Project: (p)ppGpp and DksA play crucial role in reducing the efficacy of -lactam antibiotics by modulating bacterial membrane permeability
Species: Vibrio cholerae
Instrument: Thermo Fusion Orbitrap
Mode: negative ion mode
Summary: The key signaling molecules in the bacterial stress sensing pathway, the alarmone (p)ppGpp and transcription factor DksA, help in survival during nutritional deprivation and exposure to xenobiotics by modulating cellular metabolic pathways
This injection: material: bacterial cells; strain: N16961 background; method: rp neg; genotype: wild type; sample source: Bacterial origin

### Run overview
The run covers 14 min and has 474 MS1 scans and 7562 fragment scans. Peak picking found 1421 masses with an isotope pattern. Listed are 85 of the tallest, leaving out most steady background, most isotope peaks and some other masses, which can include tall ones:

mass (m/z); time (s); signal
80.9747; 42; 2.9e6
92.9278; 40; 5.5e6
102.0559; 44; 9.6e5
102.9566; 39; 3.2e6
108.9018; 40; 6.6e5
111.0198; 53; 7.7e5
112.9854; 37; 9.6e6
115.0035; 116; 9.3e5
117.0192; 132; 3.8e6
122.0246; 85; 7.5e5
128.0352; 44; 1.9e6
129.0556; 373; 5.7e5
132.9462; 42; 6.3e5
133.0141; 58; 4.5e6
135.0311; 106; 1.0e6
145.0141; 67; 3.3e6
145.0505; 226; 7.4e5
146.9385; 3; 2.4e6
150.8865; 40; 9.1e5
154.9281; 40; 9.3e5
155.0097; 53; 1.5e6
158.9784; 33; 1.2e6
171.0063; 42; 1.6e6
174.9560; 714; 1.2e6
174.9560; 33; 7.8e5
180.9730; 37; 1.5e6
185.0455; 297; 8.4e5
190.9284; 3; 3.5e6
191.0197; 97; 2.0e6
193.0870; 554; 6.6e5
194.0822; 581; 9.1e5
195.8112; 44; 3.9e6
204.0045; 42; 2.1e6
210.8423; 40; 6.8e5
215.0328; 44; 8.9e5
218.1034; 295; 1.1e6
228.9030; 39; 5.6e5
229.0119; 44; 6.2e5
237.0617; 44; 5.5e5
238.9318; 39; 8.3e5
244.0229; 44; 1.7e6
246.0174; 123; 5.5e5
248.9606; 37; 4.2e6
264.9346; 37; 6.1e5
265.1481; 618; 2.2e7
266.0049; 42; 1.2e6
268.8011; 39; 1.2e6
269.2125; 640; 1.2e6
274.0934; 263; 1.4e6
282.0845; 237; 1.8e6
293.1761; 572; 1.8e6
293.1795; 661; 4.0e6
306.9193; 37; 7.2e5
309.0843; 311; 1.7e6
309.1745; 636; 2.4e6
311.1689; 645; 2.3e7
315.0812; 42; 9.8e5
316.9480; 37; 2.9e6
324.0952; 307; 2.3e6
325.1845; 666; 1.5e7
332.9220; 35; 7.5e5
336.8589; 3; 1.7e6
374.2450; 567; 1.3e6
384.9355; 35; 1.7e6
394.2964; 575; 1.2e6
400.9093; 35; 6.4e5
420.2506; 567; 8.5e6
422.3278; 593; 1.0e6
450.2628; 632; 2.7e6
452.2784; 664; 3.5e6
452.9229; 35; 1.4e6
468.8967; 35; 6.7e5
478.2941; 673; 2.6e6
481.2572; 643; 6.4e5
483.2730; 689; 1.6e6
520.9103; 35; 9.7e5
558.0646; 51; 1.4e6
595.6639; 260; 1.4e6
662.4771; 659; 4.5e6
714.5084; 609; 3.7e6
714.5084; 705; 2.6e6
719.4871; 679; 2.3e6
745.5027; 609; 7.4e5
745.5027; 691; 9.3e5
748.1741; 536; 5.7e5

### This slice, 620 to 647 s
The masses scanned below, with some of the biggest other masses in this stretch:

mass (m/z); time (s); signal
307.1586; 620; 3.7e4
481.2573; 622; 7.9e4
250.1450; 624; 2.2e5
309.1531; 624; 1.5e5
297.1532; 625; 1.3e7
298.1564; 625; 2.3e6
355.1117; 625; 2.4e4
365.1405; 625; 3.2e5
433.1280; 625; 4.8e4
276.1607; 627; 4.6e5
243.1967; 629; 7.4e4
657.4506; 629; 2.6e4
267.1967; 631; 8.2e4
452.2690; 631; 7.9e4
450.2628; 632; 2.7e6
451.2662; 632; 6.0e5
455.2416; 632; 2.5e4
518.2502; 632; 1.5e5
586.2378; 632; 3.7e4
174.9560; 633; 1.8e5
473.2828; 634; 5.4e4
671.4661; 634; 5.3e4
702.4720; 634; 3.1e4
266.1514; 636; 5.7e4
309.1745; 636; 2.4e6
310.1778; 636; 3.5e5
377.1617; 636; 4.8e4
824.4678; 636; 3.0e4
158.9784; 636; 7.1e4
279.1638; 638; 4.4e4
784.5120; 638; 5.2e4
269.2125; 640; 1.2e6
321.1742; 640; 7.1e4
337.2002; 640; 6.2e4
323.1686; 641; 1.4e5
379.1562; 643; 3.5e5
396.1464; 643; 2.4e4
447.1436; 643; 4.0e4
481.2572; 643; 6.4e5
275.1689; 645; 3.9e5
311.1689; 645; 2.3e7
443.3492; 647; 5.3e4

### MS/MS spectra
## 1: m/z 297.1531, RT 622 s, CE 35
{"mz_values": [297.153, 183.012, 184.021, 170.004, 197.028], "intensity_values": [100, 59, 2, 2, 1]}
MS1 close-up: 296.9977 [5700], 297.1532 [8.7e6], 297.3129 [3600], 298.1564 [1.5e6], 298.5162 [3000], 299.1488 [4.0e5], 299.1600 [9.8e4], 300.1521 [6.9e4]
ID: Composition C16H25O3S-; not identified further.
Fragment ions:
  297.153 = C16H25O3S- precursor
  183.012 = C8H7O3S- (loss of C8H18)

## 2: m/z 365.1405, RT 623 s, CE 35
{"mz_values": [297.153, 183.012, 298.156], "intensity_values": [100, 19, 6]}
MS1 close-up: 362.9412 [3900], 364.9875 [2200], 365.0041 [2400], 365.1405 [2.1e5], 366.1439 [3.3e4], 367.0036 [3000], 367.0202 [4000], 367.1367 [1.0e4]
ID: C17H26NaO5S-; most likely C16H26O3S as [M-H+HCOONa]-. No structure assigned. This ion alone may not settle the call.
Fragment ions:
  297.153 = C16H25O3S- (loss of CHNaO2)
  183.012 = C8H7O3S- (loss of C9H19NaO2)

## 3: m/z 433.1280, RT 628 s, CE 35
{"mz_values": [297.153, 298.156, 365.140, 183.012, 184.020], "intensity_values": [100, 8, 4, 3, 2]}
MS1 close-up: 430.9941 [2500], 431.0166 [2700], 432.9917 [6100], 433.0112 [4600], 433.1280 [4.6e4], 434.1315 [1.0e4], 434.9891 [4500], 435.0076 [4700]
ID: Candidate ion formulas, none certain: C19H22N4O6P-, score 0.19.

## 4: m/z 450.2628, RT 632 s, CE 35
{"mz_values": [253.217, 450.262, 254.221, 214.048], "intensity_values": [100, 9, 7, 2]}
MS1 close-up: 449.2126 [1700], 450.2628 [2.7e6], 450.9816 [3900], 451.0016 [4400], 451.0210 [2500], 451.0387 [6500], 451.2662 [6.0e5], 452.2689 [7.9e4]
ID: [M-H]- of LPE 16:1, C21H42NO7P (rule-based lipid annotation). Double-bond position and branching are not determined.
Fragment ions:
  450.262 = C21H41NO7P- precursor
  253.217 = C16H29O2- (loss of C5H12NO5P)

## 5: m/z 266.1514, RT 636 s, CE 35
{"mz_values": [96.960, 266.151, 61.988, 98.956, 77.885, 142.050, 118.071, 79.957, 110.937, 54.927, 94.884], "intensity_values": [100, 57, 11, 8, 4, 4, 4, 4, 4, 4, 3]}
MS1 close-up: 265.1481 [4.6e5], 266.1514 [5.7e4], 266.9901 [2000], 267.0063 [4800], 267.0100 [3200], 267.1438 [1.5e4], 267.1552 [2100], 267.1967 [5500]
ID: Composition C12H25O4S-; not identified further. The selected precursor is its M+1 isotope peak.

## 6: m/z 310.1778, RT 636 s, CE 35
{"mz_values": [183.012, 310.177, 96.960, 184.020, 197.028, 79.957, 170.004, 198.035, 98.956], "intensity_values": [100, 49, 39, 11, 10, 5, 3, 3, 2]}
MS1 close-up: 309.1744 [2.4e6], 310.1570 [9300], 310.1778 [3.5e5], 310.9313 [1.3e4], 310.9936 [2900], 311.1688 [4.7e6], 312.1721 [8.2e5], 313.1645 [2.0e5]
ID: Composition C14H29O5S-; not identified further. The selected precursor is its M+1 isotope peak.

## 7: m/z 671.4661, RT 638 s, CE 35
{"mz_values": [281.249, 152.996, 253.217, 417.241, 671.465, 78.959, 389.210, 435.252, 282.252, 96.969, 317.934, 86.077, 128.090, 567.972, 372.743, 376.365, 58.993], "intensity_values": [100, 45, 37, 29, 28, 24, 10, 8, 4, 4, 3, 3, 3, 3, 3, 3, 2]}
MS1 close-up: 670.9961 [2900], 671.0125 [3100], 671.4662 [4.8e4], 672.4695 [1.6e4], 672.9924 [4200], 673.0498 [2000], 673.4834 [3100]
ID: Fragments are those of a phosphatidic acid. Mass fits PA 16:1_18:1, C37H69O8P, as [M-H]-. Chain lengths come from the fragments; sn-positions and double-bond positions are open.
Fragment ions:
  671.465 = C37H68O8P- precursor
  435.252 = C21H40O7P-
  417.241 = C21H38O6P-
  389.210 = C19H34O6P-
  281.249 = C18H33O2-
  253.217 = C16H29O2-
  152.996 = C3H6O5P-
  78.959 = O3P-

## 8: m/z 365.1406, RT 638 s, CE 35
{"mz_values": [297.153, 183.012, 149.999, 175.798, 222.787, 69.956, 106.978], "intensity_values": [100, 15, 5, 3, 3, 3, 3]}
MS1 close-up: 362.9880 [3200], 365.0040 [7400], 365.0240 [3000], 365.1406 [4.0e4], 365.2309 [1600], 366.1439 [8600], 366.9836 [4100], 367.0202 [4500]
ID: C17H26NaO5S-; most likely C16H26O3S as [M-H+HCOONa]-. No structure assigned. This ion alone may not settle the call.
Fragment ions:
  297.153 = C16H25O3S- (loss of CHNaO2)
  183.012 = C8H7O3S- (loss of C9H19NaO2)

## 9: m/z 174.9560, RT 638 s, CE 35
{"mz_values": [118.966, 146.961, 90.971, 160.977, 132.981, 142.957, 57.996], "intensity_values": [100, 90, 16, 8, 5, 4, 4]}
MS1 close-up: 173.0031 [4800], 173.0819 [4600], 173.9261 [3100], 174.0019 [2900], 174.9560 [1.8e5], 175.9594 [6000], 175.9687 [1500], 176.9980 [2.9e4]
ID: Reads as calcium adduct ion (CaC3H3O6-).

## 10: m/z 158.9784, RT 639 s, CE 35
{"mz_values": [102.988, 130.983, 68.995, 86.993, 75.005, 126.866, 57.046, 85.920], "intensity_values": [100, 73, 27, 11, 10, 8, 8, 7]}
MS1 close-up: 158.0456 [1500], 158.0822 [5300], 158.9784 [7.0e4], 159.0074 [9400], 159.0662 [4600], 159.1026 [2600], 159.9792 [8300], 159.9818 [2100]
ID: Reads as magnesium adduct ion (MgC3H3O6-).

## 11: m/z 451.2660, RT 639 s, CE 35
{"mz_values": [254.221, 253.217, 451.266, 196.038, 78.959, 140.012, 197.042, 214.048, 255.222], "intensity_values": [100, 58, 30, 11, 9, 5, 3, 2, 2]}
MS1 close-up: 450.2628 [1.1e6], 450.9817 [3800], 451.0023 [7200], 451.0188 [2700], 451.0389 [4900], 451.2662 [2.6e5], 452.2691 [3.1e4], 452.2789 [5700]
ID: Tentative composition C21H41NO7P-. The selected precursor is its M+1 isotope peak.

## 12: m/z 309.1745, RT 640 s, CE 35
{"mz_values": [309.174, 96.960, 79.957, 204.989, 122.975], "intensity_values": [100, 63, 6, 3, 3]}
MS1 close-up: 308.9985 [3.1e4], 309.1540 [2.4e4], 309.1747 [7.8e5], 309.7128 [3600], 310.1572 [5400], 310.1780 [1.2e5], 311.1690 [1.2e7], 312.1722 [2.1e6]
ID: [M-H]- of C14H30O5S; probably C12-ae1s (tentative), CCCCCCCCCCCCOCCOS(=O)(=O)O or a near isomer.
Fragment ions:
  309.174 = C14H29O5S- precursor
  122.975 = C2H3O4S- (loss of C12H26O)
  96.960 = HO4S-

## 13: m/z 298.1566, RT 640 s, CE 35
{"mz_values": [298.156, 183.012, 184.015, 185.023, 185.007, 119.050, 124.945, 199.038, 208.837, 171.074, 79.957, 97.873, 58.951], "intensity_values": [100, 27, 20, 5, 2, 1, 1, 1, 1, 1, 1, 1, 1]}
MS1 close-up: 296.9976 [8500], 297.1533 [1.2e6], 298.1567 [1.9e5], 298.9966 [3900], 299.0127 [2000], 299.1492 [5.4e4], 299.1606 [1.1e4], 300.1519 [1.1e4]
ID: C16H25O3S-; most likely C16H26O3S as [M-H]-. No structure assigned. The selected precursor is its M+1 isotope peak.

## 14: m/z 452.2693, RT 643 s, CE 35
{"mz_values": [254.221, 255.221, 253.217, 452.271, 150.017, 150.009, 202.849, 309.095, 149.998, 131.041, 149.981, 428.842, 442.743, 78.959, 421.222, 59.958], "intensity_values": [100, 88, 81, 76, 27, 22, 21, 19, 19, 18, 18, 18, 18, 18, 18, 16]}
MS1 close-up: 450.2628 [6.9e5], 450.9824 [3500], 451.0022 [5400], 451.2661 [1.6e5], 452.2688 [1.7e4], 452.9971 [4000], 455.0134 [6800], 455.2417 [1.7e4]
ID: Tentative composition C21H41NO7P-. The selected precursor is its M+2 isotope peak.

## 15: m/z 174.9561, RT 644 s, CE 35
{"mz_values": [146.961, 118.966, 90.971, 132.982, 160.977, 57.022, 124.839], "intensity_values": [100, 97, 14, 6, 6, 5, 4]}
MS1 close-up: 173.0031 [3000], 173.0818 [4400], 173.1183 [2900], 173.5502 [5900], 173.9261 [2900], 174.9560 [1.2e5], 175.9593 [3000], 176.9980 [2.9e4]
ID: Reads as calcium adduct ion (CaC3H3O6-).

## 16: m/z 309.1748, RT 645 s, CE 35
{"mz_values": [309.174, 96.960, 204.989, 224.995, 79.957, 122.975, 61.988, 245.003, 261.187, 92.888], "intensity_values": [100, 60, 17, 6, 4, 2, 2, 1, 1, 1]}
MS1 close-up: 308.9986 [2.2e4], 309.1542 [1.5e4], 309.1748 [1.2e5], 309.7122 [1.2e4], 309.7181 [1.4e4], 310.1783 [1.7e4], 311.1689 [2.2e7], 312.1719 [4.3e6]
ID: Candidate ion formulas, none certain: C14H29O5S-, score 0.30.

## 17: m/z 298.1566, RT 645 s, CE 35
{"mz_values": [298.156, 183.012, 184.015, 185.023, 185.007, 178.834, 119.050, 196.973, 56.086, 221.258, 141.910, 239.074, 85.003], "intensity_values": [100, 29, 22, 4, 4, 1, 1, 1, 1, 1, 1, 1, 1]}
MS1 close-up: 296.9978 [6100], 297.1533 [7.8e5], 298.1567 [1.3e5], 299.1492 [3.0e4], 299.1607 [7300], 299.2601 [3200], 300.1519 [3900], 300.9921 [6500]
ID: Composition C16H25O3S-; not identified further. The selected precursor is its M+1 isotope peak.

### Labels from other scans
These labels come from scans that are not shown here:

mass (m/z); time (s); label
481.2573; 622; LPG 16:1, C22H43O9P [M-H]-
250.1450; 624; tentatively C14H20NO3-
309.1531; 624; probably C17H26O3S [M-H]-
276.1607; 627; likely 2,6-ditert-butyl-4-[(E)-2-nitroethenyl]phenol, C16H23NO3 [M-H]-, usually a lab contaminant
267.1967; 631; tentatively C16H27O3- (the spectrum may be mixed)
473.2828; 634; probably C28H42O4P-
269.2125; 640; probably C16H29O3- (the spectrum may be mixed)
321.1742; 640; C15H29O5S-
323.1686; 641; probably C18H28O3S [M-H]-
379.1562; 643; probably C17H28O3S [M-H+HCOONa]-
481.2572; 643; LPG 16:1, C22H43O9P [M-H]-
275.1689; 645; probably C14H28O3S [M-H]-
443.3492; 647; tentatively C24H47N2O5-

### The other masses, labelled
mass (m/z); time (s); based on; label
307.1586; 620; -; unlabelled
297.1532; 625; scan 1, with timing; probably [M-H]- of the molecule that gives 365.1405 (C16H26O3S)
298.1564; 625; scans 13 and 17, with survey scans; probably an isotope peak of 297.1532
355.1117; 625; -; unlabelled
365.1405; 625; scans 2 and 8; probably C16H26O3S [M-H+HCOONa]-
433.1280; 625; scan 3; unlabelled
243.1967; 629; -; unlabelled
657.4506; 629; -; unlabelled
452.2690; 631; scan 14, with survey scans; probably an isotope peak of 450.2628
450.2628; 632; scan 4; LPE 16:1, C21H42NO7P [M-H]-
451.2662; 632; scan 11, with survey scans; probably an isotope peak of 450.2628
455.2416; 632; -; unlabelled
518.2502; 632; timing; probably [M-H+HCOONa]- of the molecule that gives 450.2628 (LPE 16:1)
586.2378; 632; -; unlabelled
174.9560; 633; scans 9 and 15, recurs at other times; probably a calcium adduct ion (perhaps background, or a peak's tail)
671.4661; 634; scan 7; PA 16:1_18:1, C37H69O8P [M-H]-
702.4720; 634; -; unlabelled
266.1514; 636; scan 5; perhaps an isotope peak of C12H25O4S-
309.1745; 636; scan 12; likely C12-ae1s (tentative) or an isomer, C14H30O5S [M-H]-, usually a lab contaminant
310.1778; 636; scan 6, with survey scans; probably an isotope peak of 309.1745
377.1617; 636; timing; probably [M-H+HCOONa]- of the molecule that gives 309.1745 (likely C12-ae1s (tentative) or an isomer), usually a lab contaminant
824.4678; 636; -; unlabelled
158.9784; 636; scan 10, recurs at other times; probably a magnesium adduct ion (perhaps background, or a peak's tail)
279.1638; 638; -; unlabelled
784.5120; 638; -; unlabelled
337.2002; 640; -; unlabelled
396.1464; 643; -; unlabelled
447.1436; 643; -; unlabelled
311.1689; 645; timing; probably [M-H]- of the molecule that gives 379.1562 (C17H28O3S)

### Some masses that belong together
- At 625 s, 2 masses probably come from one molecule, C16H26O3S: 365.1405 [M-H+HCOONa]- and 297.1532 [M-H]-.
- At 632 s, 2 masses probably come from one molecule, LPE 16:1 (C21H42NO7P): 450.2628 [M-H]- and 518.2502 [M-H+HCOONa]-.
- At 636 s, 2 masses probably come from one molecule, likely C12-ae1s (tentative) or an isomer (C14H30O5S), usually a lab contaminant: 309.1745 [M-H]- and 377.1617 [M-H+HCOONa]-.
- At 643 s, 2 masses probably come from one molecule, C17H28O3S: 379.1562 [M-H+HCOONa]- and 311.1689 [M-H]-.